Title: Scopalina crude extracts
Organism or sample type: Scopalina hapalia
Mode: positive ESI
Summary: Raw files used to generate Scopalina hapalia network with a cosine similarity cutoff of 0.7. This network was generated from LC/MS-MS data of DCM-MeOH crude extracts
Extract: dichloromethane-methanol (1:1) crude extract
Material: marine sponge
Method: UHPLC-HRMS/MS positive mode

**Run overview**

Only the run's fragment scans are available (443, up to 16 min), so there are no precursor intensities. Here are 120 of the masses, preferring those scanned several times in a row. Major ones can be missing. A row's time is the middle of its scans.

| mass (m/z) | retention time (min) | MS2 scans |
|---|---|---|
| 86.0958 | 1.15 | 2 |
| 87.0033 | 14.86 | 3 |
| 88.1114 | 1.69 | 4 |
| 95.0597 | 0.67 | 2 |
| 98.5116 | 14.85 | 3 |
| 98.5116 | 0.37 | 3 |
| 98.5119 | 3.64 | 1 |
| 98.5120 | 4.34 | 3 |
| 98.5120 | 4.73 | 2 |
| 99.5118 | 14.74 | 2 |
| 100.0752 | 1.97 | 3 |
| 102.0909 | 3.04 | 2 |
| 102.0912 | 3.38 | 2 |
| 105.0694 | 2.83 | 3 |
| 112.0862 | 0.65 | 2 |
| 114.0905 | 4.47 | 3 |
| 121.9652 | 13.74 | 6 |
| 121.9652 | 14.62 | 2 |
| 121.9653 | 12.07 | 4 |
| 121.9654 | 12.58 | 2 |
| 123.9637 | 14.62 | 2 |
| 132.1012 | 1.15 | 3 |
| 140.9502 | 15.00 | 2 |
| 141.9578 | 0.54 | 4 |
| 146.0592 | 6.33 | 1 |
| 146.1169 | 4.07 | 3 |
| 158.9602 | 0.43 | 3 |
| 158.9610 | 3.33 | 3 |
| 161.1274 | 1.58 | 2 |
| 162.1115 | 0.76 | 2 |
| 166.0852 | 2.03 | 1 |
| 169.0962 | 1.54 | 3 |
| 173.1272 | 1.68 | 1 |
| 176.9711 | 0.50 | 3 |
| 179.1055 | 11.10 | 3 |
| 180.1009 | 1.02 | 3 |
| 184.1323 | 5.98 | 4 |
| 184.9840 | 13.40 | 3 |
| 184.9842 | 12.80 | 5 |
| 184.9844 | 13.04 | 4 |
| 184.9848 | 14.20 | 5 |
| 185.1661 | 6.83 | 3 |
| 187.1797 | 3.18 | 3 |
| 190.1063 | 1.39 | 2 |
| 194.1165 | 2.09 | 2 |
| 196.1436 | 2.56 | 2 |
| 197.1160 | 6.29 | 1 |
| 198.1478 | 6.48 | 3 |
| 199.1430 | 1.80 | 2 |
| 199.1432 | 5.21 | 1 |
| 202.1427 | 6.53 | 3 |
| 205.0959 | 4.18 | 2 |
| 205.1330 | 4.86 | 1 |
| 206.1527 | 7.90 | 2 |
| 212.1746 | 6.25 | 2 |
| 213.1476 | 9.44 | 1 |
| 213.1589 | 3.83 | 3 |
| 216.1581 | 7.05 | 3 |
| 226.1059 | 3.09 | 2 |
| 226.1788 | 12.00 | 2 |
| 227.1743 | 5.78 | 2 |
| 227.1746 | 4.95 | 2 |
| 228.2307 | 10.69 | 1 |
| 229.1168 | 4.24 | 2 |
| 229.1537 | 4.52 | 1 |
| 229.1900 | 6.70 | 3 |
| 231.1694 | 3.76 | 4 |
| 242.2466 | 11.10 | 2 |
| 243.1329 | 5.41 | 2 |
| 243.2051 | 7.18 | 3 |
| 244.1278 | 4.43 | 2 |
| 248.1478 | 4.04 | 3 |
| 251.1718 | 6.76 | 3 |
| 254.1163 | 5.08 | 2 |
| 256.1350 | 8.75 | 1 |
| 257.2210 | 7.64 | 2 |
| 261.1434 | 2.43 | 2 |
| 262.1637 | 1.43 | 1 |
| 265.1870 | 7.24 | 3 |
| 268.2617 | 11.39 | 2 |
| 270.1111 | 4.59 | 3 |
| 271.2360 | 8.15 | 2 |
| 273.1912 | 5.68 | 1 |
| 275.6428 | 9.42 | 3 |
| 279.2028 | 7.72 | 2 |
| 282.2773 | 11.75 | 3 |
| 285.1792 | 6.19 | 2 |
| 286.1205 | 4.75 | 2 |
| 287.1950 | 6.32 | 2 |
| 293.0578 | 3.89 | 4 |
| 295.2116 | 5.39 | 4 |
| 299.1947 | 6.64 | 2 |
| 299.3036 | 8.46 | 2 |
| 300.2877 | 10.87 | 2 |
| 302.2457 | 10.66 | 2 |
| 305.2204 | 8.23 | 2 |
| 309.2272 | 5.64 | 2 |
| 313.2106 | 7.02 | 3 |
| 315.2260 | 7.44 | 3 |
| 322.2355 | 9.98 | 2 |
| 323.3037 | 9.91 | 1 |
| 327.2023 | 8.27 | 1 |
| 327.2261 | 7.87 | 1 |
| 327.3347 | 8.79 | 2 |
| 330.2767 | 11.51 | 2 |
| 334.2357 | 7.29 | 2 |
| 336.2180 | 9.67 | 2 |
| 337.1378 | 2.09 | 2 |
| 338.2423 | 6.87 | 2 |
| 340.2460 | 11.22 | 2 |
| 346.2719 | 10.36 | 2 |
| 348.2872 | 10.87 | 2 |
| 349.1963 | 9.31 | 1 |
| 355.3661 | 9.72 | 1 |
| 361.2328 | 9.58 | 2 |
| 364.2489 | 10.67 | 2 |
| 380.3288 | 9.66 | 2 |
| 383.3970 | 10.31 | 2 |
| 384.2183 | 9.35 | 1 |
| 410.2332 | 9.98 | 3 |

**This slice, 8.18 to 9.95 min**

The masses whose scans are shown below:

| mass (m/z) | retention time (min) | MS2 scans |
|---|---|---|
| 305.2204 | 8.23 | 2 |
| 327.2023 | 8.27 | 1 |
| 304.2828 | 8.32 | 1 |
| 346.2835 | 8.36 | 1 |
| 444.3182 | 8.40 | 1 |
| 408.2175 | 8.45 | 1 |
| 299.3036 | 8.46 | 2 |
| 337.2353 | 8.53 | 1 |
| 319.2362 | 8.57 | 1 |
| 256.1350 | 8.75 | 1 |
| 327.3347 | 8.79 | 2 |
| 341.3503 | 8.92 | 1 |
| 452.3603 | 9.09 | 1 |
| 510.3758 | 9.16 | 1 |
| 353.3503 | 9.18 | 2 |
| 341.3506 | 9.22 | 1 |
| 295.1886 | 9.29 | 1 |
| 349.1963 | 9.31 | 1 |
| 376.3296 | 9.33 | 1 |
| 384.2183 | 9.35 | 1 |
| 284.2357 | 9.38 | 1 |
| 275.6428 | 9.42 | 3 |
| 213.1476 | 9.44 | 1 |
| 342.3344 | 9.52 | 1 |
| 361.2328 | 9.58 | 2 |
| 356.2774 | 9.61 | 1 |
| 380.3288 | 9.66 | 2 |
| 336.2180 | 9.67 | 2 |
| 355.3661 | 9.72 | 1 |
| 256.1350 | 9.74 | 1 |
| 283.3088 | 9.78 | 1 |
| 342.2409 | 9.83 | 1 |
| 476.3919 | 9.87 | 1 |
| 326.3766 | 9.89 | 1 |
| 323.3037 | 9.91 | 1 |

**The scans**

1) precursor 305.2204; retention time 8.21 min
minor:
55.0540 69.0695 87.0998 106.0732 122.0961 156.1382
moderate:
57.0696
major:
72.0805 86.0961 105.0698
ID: C18H29N2O2+; most likely C18H28N2O2 as [M+H]+. No structure assigned. Class: Carboxylic acids and derivatives.
Fragment ions:
105.0698 = C8H9+
86.0961 = C5H12N+
72.0805 = C4H10N+
69.0695 = C5H9+
57.0696 = C4H9+
Structure candidates for C18H28N2O2 [M+H]+, most likely first:
2-(butanoylamino)-4-methyl-N-(2-phenylethyl)pentanamide, CCCC(=O)NC(CC(C)C)C(=O)NCCc1ccccc1 (0.13)
CCCC(=O)NC(C(=O)NCCc1ccccc1)C(C)CC (in silico) (0.04)
none of these (0.83)

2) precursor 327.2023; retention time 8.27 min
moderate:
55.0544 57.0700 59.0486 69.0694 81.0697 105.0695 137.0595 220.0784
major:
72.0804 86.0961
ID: Comes out with scan 1, and together they fit one molecule, C18H28N2O2, as [M+H]+ there and [M+Na]+ here. That would make the ion C18H28N2NaO2+.
Fragment ions:
137.0595 = C8H9O2+
105.0695 = C8H9+
86.0961 = C5H12N+
81.0697 = C6H9+
72.0804 = C4H10N+
69.0694 = C5H9+
59.0486 = C3H7O+
57.0700 = C4H9+
55.0544 = C4H7+

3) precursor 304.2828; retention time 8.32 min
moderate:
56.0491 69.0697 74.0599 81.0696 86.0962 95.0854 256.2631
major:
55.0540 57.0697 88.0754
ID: Best ion formula, uncertain: C17H38NO3+.
Fragment ions:
256.2631 = C16H34NO+ loss of CH4O2
95.0854 = C7H11+
88.0754 = C4H10NO+
86.0962 = C5H12N+
81.0696 = C6H9+
74.0599 = C3H8NO+
69.0697 = C5H9+
57.0697 = C4H9+
56.0491 = C3H6N+
55.0540 = C4H7+

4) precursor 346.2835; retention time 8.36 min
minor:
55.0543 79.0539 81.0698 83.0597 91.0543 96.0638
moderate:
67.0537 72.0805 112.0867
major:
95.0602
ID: Best ion formula, uncertain: C21H36N3O+.
Fragment ions:
112.0867 = C5H10N3+
95.0602 = C5H7N2+
91.0543 = C7H7+
83.0597 = C4H7N2+
81.0698 = C6H9+
79.0539 = C6H7+
72.0805 = C4H10N+
67.0537 = C5H7+
55.0543 = C4H7+

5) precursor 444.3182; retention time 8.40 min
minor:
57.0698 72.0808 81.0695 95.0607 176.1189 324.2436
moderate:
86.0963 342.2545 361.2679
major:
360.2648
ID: Small ions: 95.0607 C5H7N2+, 86.0963 C5H12N+, 81.0695 C6H9+, 72.0808 C4H10N+, 57.0698 C4H9+.

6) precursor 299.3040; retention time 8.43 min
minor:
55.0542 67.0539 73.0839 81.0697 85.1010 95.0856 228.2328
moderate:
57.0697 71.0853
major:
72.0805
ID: C18H39N2O+; most likely C18H38N2O as [M+H]+. No structure assigned. Class: Fatty Acyls.
Fragment ions:
95.0856 = C7H11+
81.0697 = C6H9+
72.0805 = C4H10N+
71.0853 = C5H11+
57.0697 = C4H9+
55.0542 = C4H7+

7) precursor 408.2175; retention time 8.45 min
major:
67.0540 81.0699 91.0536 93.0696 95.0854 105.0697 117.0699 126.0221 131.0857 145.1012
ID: Best ion formula, uncertain: C22H34NO4S+.
Fragment ions:
145.1012 = C11H13+
131.0857 = C10H11+
126.0221 = C2H8NO3S+
117.0699 = C9H9+
105.0697 = C8H9+
95.0854 = C7H11+
93.0696 = C7H9+
91.0536 = C7H7+
81.0699 = C6H9+
67.0540 = C5H7+

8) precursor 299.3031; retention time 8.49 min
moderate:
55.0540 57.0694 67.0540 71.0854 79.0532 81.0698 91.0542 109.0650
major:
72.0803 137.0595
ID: C18H39N2O+; most likely C18H38N2O as [M+H]+. No structure assigned.
Fragment ions:
109.0650 = C7H9O+
91.0542 = C7H7+
81.0698 = C6H9+
79.0532 = C6H7+
72.0803 = C4H10N+
71.0854 = C5H11+
67.0540 = C5H7+
57.0694 = C4H9+
55.0540 = C4H7+

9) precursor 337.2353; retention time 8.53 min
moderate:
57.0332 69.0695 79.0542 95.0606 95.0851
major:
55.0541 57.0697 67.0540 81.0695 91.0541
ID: Small ions: 95.0851 C7H11+, 95.0606 C5H7N2+, 91.0541 C7H7+, 81.0695 C6H9+, 79.0542 C6H7+, 69.0695 C5H9+, 67.0540 C5H7+, 57.0697 C4H9+, 57.0332 C3H5O+, 55.0541 C4H7+. Often a marker: 91.0541 (benzyl or tropylium); isomers are possible.

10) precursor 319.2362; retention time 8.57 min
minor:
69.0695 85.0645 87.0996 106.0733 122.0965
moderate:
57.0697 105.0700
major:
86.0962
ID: C19H31N2O2+; most likely C19H30N2O2 as [M+H]+. No structure assigned.
Fragment ions:
105.0700 = C8H9+
86.0962 = C5H12N+
57.0697 = C4H9+

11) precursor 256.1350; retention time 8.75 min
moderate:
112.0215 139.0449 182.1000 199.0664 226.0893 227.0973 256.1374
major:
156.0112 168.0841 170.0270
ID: C13H22NO2S+; most likely C13H21NO2S as [M+H]+. No structure assigned.
Fragment ions:
256.1374 = precursor
227.0973 = C11H17NO2S+•
226.0893 = C11H16NO2S+ loss of C2H6
199.0664 = C9H13NO2S+•
182.1000 = C10H16NS+ loss of C3H6O2
170.0270 = C7H8NO2S+ loss of C6H14
168.0841 = C9H14NS+ loss of C4H8O2
156.0112 = C6H6NO2S+
139.0449 = C7H9NS+•
112.0215 = C5H6NS+
Structure candidates for C13H21NO2S [M+H]+, most likely first:
ditolamide, CCCN(CCC)S(=O)(=O)c1ccc(C)cc1 (0.10)
[(1R)-1-(1,3-thiazol-2-yl)hexyl] butanoate, CCCCCC(OC(=O)CCC)c1nccs1 (0.04)
none of these (0.86)

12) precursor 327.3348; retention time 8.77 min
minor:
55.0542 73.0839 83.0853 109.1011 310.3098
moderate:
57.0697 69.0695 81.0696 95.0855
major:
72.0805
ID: C20H43N2O+; most likely C20H42N2O as [M+H]+. No structure assigned.
Fragment ions:
310.3098 = C20H40NO+ loss of NH3
109.1011 = C8H13+
95.0855 = C7H11+
83.0853 = C6H11+
81.0696 = C6H9+
72.0805 = C4H10N+
69.0695 = C5H9+
57.0697 = C4H9+
55.0542 = C4H7+
Structure candidates for C20H42N2O [M+H]+, most likely first:
palmitoylputrescine, CCCCCCCCCCCCCCCC(=O)NCCCCN (0.15)
none of these (0.85)

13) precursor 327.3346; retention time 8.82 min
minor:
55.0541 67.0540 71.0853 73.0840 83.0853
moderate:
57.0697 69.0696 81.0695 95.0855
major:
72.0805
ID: C20H43N2O+; most likely C20H42N2O as [M+H]+. No structure assigned.
Fragment ions:
95.0855 = C7H11+
83.0853 = C6H11+
81.0695 = C6H9+
72.0805 = C4H10N+
71.0853 = C5H11+
69.0696 = C5H9+
67.0540 = C5H7+
57.0697 = C4H9+
55.0541 = C4H7+
Structure candidates for C20H42N2O [M+H]+, most likely first:
palmitoylputrescine, CCCCCCCCCCCCCCCC(=O)NCCCCN (0.15)
none of these (0.85)

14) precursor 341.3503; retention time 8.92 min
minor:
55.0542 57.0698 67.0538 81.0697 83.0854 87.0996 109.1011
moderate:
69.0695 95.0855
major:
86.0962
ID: C21H45N2O+; most likely C21H44N2O as [M+H]+. No structure assigned.
Fragment ions:
95.0855 = C7H11+
86.0962 = C5H12N+
83.0854 = C6H11+
81.0697 = C6H9+
69.0695 = C5H9+
67.0538 = C5H7+
57.0698 = C4H9+
55.0542 = C4H7+
Structure candidates for C21H44N2O [M+H]+, most likely first:
N-(5-aminopentyl)hexadecanamide, CCCCCCCCCCCCCCCC(=O)NCCCCCN (in silico) (0.11)
none of these (0.89)

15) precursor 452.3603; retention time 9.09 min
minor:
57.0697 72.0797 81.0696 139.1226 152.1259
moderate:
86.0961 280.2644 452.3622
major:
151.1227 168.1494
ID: C29H46N3O+; most likely C29H45N3O as [M+H]+. No structure assigned.
Fragment ions:
452.3622 = precursor
168.1494 = C9H18N3+
151.1227 = C9H15N2+
139.1226 = C8H15N2+
86.0961 = C5H12N+
81.0696 = C6H9+
72.0797 = C4H10N+
57.0697 = C4H9+

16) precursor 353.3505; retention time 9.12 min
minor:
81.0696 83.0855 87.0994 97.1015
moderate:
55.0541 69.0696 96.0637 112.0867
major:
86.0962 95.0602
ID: C22H45N2O+; most likely C22H44N2O as [M+H]+. No structure assigned.
Fragment ions:
97.1015 = C7H13+
95.0602 = C5H7N2+
86.0962 = C5H12N+
83.0855 = C6H11+
81.0696 = C6H9+
69.0696 = C5H9+
55.0541 = C4H7+

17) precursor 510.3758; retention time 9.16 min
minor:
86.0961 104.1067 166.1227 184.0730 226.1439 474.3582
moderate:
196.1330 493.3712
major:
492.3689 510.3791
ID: The ion is C29H52NO6+.
Fragment ions:
510.3791 = precursor
492.3689 = C29H50NO5+ loss of H2O
474.3582 = C29H48NO4+ loss of 2 H2O
226.1439 = C12H20NO3+
196.1330 = C11H18NO2+
166.1227 = C10H16NO+
104.1067 = C5H14NO+
86.0961 = C5H12N+
Structure candidates for C29H51NO6 [M+H]+, most likely first:
CCCCCCCCCCCCCCCCCC1(C)OC(=O)C(CN2C(=O)CCC2C(=O)OC)C1O (0.11)
CCCCCCCC(O)CCCCCCC(C(=O)O)C(O)CCC1(O)CC(CC2=CCN=C2)CC1O (0.07)
none of these (0.82)

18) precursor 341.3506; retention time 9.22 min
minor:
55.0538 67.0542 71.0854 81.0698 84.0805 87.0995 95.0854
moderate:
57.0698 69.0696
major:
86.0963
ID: C21H45N2O+; most likely C21H44N2O as [M+H]+. No structure assigned.
Fragment ions:
95.0854 = C7H11+
86.0963 = C5H12N+
81.0698 = C6H9+
71.0854 = C5H11+
69.0696 = C5H9+
57.0698 = C4H9+
55.0538 = C4H7+
Structure candidates for C21H44N2O [M+H]+, most likely first:
N-(5-aminopentyl)hexadecanamide, CCCCCCCCCCCCCCCC(=O)NCCCCCN (in silico) (0.11)
none of these (0.89)

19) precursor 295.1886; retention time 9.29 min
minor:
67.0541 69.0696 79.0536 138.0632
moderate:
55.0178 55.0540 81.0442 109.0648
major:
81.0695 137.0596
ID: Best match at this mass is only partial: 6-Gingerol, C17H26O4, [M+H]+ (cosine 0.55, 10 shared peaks). Ranked ion formulas (unconfirmed): C17H27O4+, score 0.77. Under C17H27O4+: fragment formulas: 137.0596 C8H9O2+, 109.0648 C7H9O+, 81.0695 C6H9+, 79.0536 C6H7+, 69.0696 C5H9+, 67.0541 C5H7+, 55.0540 C4H7+, 55.0178 C3H3O+.

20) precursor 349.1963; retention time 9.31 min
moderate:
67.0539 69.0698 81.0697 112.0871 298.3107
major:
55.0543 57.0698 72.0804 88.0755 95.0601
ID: Ranked ion formulas (unconfirmed): C16H25N6O3+, score 0.17. Small ions: 95.0601 C5H7N2+, 88.0755 C4H10NO+, 81.0697 C6H9+, 72.0804 C4H10N+, 69.0698 C5H9+, 67.0539 C5H7+, 57.0698 C4H9+, 55.0543 C4H7+.

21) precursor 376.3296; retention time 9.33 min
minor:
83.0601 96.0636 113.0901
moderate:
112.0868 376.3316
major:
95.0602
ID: C23H42N3O+; most likely C23H41N3O as [M+H]+. No structure assigned.
Fragment ions:
376.3316 = precursor
112.0868 = C5H10N3+
95.0602 = C5H7N2+
83.0601 = C4H7N2+

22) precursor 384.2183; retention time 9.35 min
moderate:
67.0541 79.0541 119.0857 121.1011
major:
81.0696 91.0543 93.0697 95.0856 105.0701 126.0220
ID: A weak lead: FA 18:4 amide of taurine, C20H33NO4S, [M+H]+.
Fragment ions:
126.0220 = C2H8NO3S+
121.1011 = C9H13+
119.0857 = C9H11+
105.0701 = C8H9+
95.0856 = C7H11+
93.0697 = C7H9+
91.0543 = C7H7+
81.0696 = C6H9+
79.0541 = C6H7+
67.0541 = C5H7+

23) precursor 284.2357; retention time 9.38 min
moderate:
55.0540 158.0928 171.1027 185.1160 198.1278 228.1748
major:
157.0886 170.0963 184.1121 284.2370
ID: C20H30N+; most likely C20H29N as [M+H]+. No structure assigned. Class: Quinolines and derivatives.
Fragment ions:
284.2370 = precursor
228.1748 = C16H22N+ loss of C4H8
198.1278 = C14H16N+ loss of C6H14
184.1121 = C13H14N+
170.0963 = C12H12N+
157.0886 = C11H11N+•
55.0540 = C4H7+

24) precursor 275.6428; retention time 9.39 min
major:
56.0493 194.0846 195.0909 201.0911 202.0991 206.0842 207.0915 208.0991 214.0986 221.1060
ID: Small ions: 56.0493 C3H6N+.

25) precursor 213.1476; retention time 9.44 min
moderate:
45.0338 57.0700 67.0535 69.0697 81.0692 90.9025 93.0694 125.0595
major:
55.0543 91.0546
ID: Small ions: 125.0595 C7H9O2+, 93.0694 C7H9+, 81.0692 C6H9+, 69.0697 C5H9+, 67.0535 C5H7+, 57.0700 C4H9+, 55.0543 C4H7+, 45.0338 C2H5O+.

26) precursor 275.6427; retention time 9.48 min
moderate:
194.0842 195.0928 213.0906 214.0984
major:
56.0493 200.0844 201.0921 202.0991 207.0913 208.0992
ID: Small ions: 56.0493 C3H6N+.

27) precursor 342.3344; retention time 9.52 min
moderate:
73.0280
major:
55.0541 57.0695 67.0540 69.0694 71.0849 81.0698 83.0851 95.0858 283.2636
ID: Best ion formula, uncertain: C21H44NO2+.
Fragment ions:
283.2636 = C18H35O2+ loss of C3H9N
95.0858 = C7H11+
83.0851 = C6H11+
81.0698 = C6H9+
73.0280 = C3H5O2+
71.0849 = C5H11+
69.0694 = C5H9+
67.0540 = C5H7+
57.0695 = C4H9+
55.0541 = C4H7+

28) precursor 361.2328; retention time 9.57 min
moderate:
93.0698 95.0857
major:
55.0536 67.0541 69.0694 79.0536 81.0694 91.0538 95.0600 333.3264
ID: Small ions: 95.0857 C7H11+, 95.0600 C5H7N2+, 93.0698 C7H9+, 91.0538 C7H7+, 81.0694 C6H9+, 79.0536 C6H7+, 69.0694 C5H9+, 67.0541 C5H7+, 55.0536 C4H7+. Often a marker: 91.0538 (benzyl or tropylium); isomers are possible.

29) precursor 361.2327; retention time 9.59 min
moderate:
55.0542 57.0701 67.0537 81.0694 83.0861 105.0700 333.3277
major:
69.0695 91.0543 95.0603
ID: Best ion formula, uncertain: C20H34NaO4+.
Fragment ions:
105.0700 = C8H9+
91.0543 = C7H7+
83.0861 = C6H11+
81.0694 = C6H9+
69.0695 = C5H9+
67.0537 = C5H7+
57.0701 = C4H9+
55.0542 = C4H7+

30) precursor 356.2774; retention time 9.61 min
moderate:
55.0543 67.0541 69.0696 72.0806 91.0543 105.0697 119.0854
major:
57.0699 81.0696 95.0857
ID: The ion is C20H38NO4+.
Fragment ions:
119.0854 = C9H11+
105.0697 = C8H9+
95.0857 = C7H11+
91.0543 = C7H7+
81.0696 = C6H9+
69.0696 = C5H9+
67.0541 = C5H7+
57.0699 = C4H9+
55.0543 = C4H7+

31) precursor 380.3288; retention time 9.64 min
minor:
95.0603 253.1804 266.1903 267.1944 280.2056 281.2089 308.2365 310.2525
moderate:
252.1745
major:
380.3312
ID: Best ion formula, uncertain: C27H42N+.
Fragment ions:
380.3312 = precursor
310.2525 = C22H32N+ loss of C5H10
308.2365 = C22H30N+ loss of C5H12
280.2056 = C20H26N+
266.1903 = C19H24N+
252.1745 = C18H22N+

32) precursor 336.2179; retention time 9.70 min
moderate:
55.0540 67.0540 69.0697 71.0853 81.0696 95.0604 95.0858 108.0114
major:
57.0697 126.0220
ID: [M+H]+ of C16H33NO4S; a weak lead is N-tetradecanoyl-taurine, CCCCCCCCCCCCCC(=O)NCCS(=O)(=O)O or something close to it.
Fragment ions:
126.0220 = C2H8NO3S+
108.0114 = C2H6NO2S+
95.0858 = C7H11+
81.0696 = C6H9+
71.0853 = C5H11+
69.0697 = C5H9+
67.0540 = C5H7+
57.0697 = C4H9+
55.0540 = C4H7+

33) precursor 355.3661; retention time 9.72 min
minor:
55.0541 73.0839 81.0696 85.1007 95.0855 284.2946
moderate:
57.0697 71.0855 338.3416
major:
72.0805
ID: C22H47N2O+; most likely C22H46N2O as [M+H]+. No structure assigned. Class: Fatty Acyls.
Fragment ions:
338.3416 = C22H44NO+ loss of NH3
284.2946 = C18H38NO+ loss of C4H9N
95.0855 = C7H11+
85.1007 = C6H13+
81.0696 = C6H9+
72.0805 = C4H10N+
71.0855 = C5H11+
57.0697 = C4H9+
55.0541 = C4H7+

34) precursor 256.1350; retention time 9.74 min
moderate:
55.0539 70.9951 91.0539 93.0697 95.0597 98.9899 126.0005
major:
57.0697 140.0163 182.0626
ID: Best ion formula, uncertain: C13H22NO2S+.
Fragment ions:
182.0626 = C9H12NOS+ loss of C4H10O
140.0163 = C6H6NOS+
126.0005 = C5H4NOS+
98.9899 = C4H3OS+
93.0697 = C7H9+
91.0539 = C7H7+
70.9951 = C3H3S+
57.0697 = C4H9+
55.0539 = C4H7+
Structure candidates, most likely first:
4-heptylbenzenesulfonamide, CCCCCCCc1ccc(S(N)(=O)=O)cc1 as [M+H]+ (0.06)
CCCCCCCCc1nc(C(=O)O)c(C)s1 as [M+H]+ (in silico) (0.04)
Thiotetromycin, C=CC(C)=CC1(CC)SC(=O)C(CC)=C1O as [M+NH4]+ (0.03)
none of these (0.87)

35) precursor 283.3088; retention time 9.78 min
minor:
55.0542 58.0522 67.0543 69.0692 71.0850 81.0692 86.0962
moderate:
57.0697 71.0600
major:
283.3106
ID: Ranked ion formulas (unconfirmed): C18H39N2+, score 0.54. The first would be C18H38N2 as [M+H]+. Under C18H39N2+: fragments: 86.0962 C5H12N+, 81.0692 C6H9+, 71.0850 C5H11+, 71.0600 C3H7N2+, 69.0692 C5H9+, 67.0543 C5H7+, 57.0697 C4H9+, 55.0542 C4H7+.

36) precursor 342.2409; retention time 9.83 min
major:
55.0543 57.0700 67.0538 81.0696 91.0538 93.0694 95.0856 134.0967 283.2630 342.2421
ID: Best ion formula, uncertain: C22H32NO2+. Another ion of the same compound would help confirm this.
Fragment ions:
342.2421 = precursor
134.0967 = C9H12N+
95.0856 = C7H11+
93.0694 = C7H9+
91.0538 = C7H7+
81.0696 = C6H9+
67.0538 = C5H7+
57.0700 = C4H9+
55.0543 = C4H7+

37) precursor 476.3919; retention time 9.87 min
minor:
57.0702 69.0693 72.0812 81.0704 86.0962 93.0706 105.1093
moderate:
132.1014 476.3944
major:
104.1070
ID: Ranked ion formulas (unconfirmed): C26H54NO6+, score 0.81. Small ions: 132.1014 C6H14NO2+, 104.1070 C5H14NO+, 86.0962 C5H12N+. Often a marker: 104.1070 (choline); isomers are possible.

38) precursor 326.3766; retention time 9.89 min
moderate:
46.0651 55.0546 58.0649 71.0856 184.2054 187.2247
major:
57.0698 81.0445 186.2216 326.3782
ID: Small ions: 81.0445 C4H5N2+, 71.0856 C5H11+, 58.0649 C3H8N+, 57.0698 C4H9+, 55.0546 C4H7+, 46.0651 C2H8N+.

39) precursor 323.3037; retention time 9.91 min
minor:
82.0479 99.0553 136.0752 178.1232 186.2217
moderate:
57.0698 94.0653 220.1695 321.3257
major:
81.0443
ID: Ranked ion formulas (unconfirmed): C20H39N2O+, score 0.27. Small ions: 99.0553 C4H7N2O+, 94.0653 C6H8N+, 81.0443 C4H5N2+, 57.0698 C4H9+.

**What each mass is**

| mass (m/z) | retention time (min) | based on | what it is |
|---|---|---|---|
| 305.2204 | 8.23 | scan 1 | probably C18H28N2O2 [M+H]+ |
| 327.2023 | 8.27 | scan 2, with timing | probably [M+Na]+ of the molecule that gives 305.2204 (C18H28N2O2) |
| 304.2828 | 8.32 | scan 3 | tentatively C17H38NO3+ |
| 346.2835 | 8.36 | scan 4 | tentatively C21H36N3O+ |
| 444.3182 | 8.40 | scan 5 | unlabelled |
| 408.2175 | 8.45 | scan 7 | tentatively C22H34NO4S+ |
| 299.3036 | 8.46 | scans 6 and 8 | probably C18H38N2O [M+H]+ |
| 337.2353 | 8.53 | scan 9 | unlabelled |
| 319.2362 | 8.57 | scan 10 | probably C19H30N2O2 [M+H]+ |
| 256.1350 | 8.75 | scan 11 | probably C13H21NO2S [M+H]+ |
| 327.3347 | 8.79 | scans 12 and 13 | probably C20H42N2O [M+H]+ |
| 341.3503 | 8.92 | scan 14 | probably C21H44N2O [M+H]+ |
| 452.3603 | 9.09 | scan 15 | probably C29H45N3O [M+H]+ |
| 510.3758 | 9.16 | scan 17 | C29H52NO6+ |
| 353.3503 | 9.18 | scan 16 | probably C22H44N2O [M+H]+ |
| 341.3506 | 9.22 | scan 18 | probably C21H44N2O [M+H]+ |
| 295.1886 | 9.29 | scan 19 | unlabelled |
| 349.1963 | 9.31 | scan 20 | unlabelled |
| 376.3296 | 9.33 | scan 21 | probably C23H41N3O [M+H]+ |
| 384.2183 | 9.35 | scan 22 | tentatively FA 18:4 amide of taurine, C20H33NO4S [M+H]+ |
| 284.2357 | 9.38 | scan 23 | probably C20H29N [M+H]+ |
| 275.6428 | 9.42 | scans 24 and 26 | unlabelled |
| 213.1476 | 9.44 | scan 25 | unlabelled |
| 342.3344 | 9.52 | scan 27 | tentatively C21H44NO2+ |
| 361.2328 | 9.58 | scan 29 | tentatively C20H34NaO4+ |
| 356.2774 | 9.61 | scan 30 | C20H38NO4+ |
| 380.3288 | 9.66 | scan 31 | tentatively C27H42N+ |
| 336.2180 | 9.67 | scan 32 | tentatively N-tetradecanoyl-taurine or an isomer, C16H33NO4S [M+H]+ |
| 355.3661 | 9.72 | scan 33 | probably C22H46N2O [M+H]+ |
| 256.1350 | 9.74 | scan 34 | tentatively C13H22NO2S+ |
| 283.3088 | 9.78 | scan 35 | unlabelled |
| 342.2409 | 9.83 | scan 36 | tentatively C22H32NO2+ |
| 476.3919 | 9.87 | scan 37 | unlabelled |
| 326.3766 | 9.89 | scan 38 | unlabelled |
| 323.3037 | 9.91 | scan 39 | unlabelled |

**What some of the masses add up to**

- At 8.23 min, 2 masses probably come from one molecule, C18H28N2O2: 305.2204 [M+H]+ and 327.2023 [M+Na]+.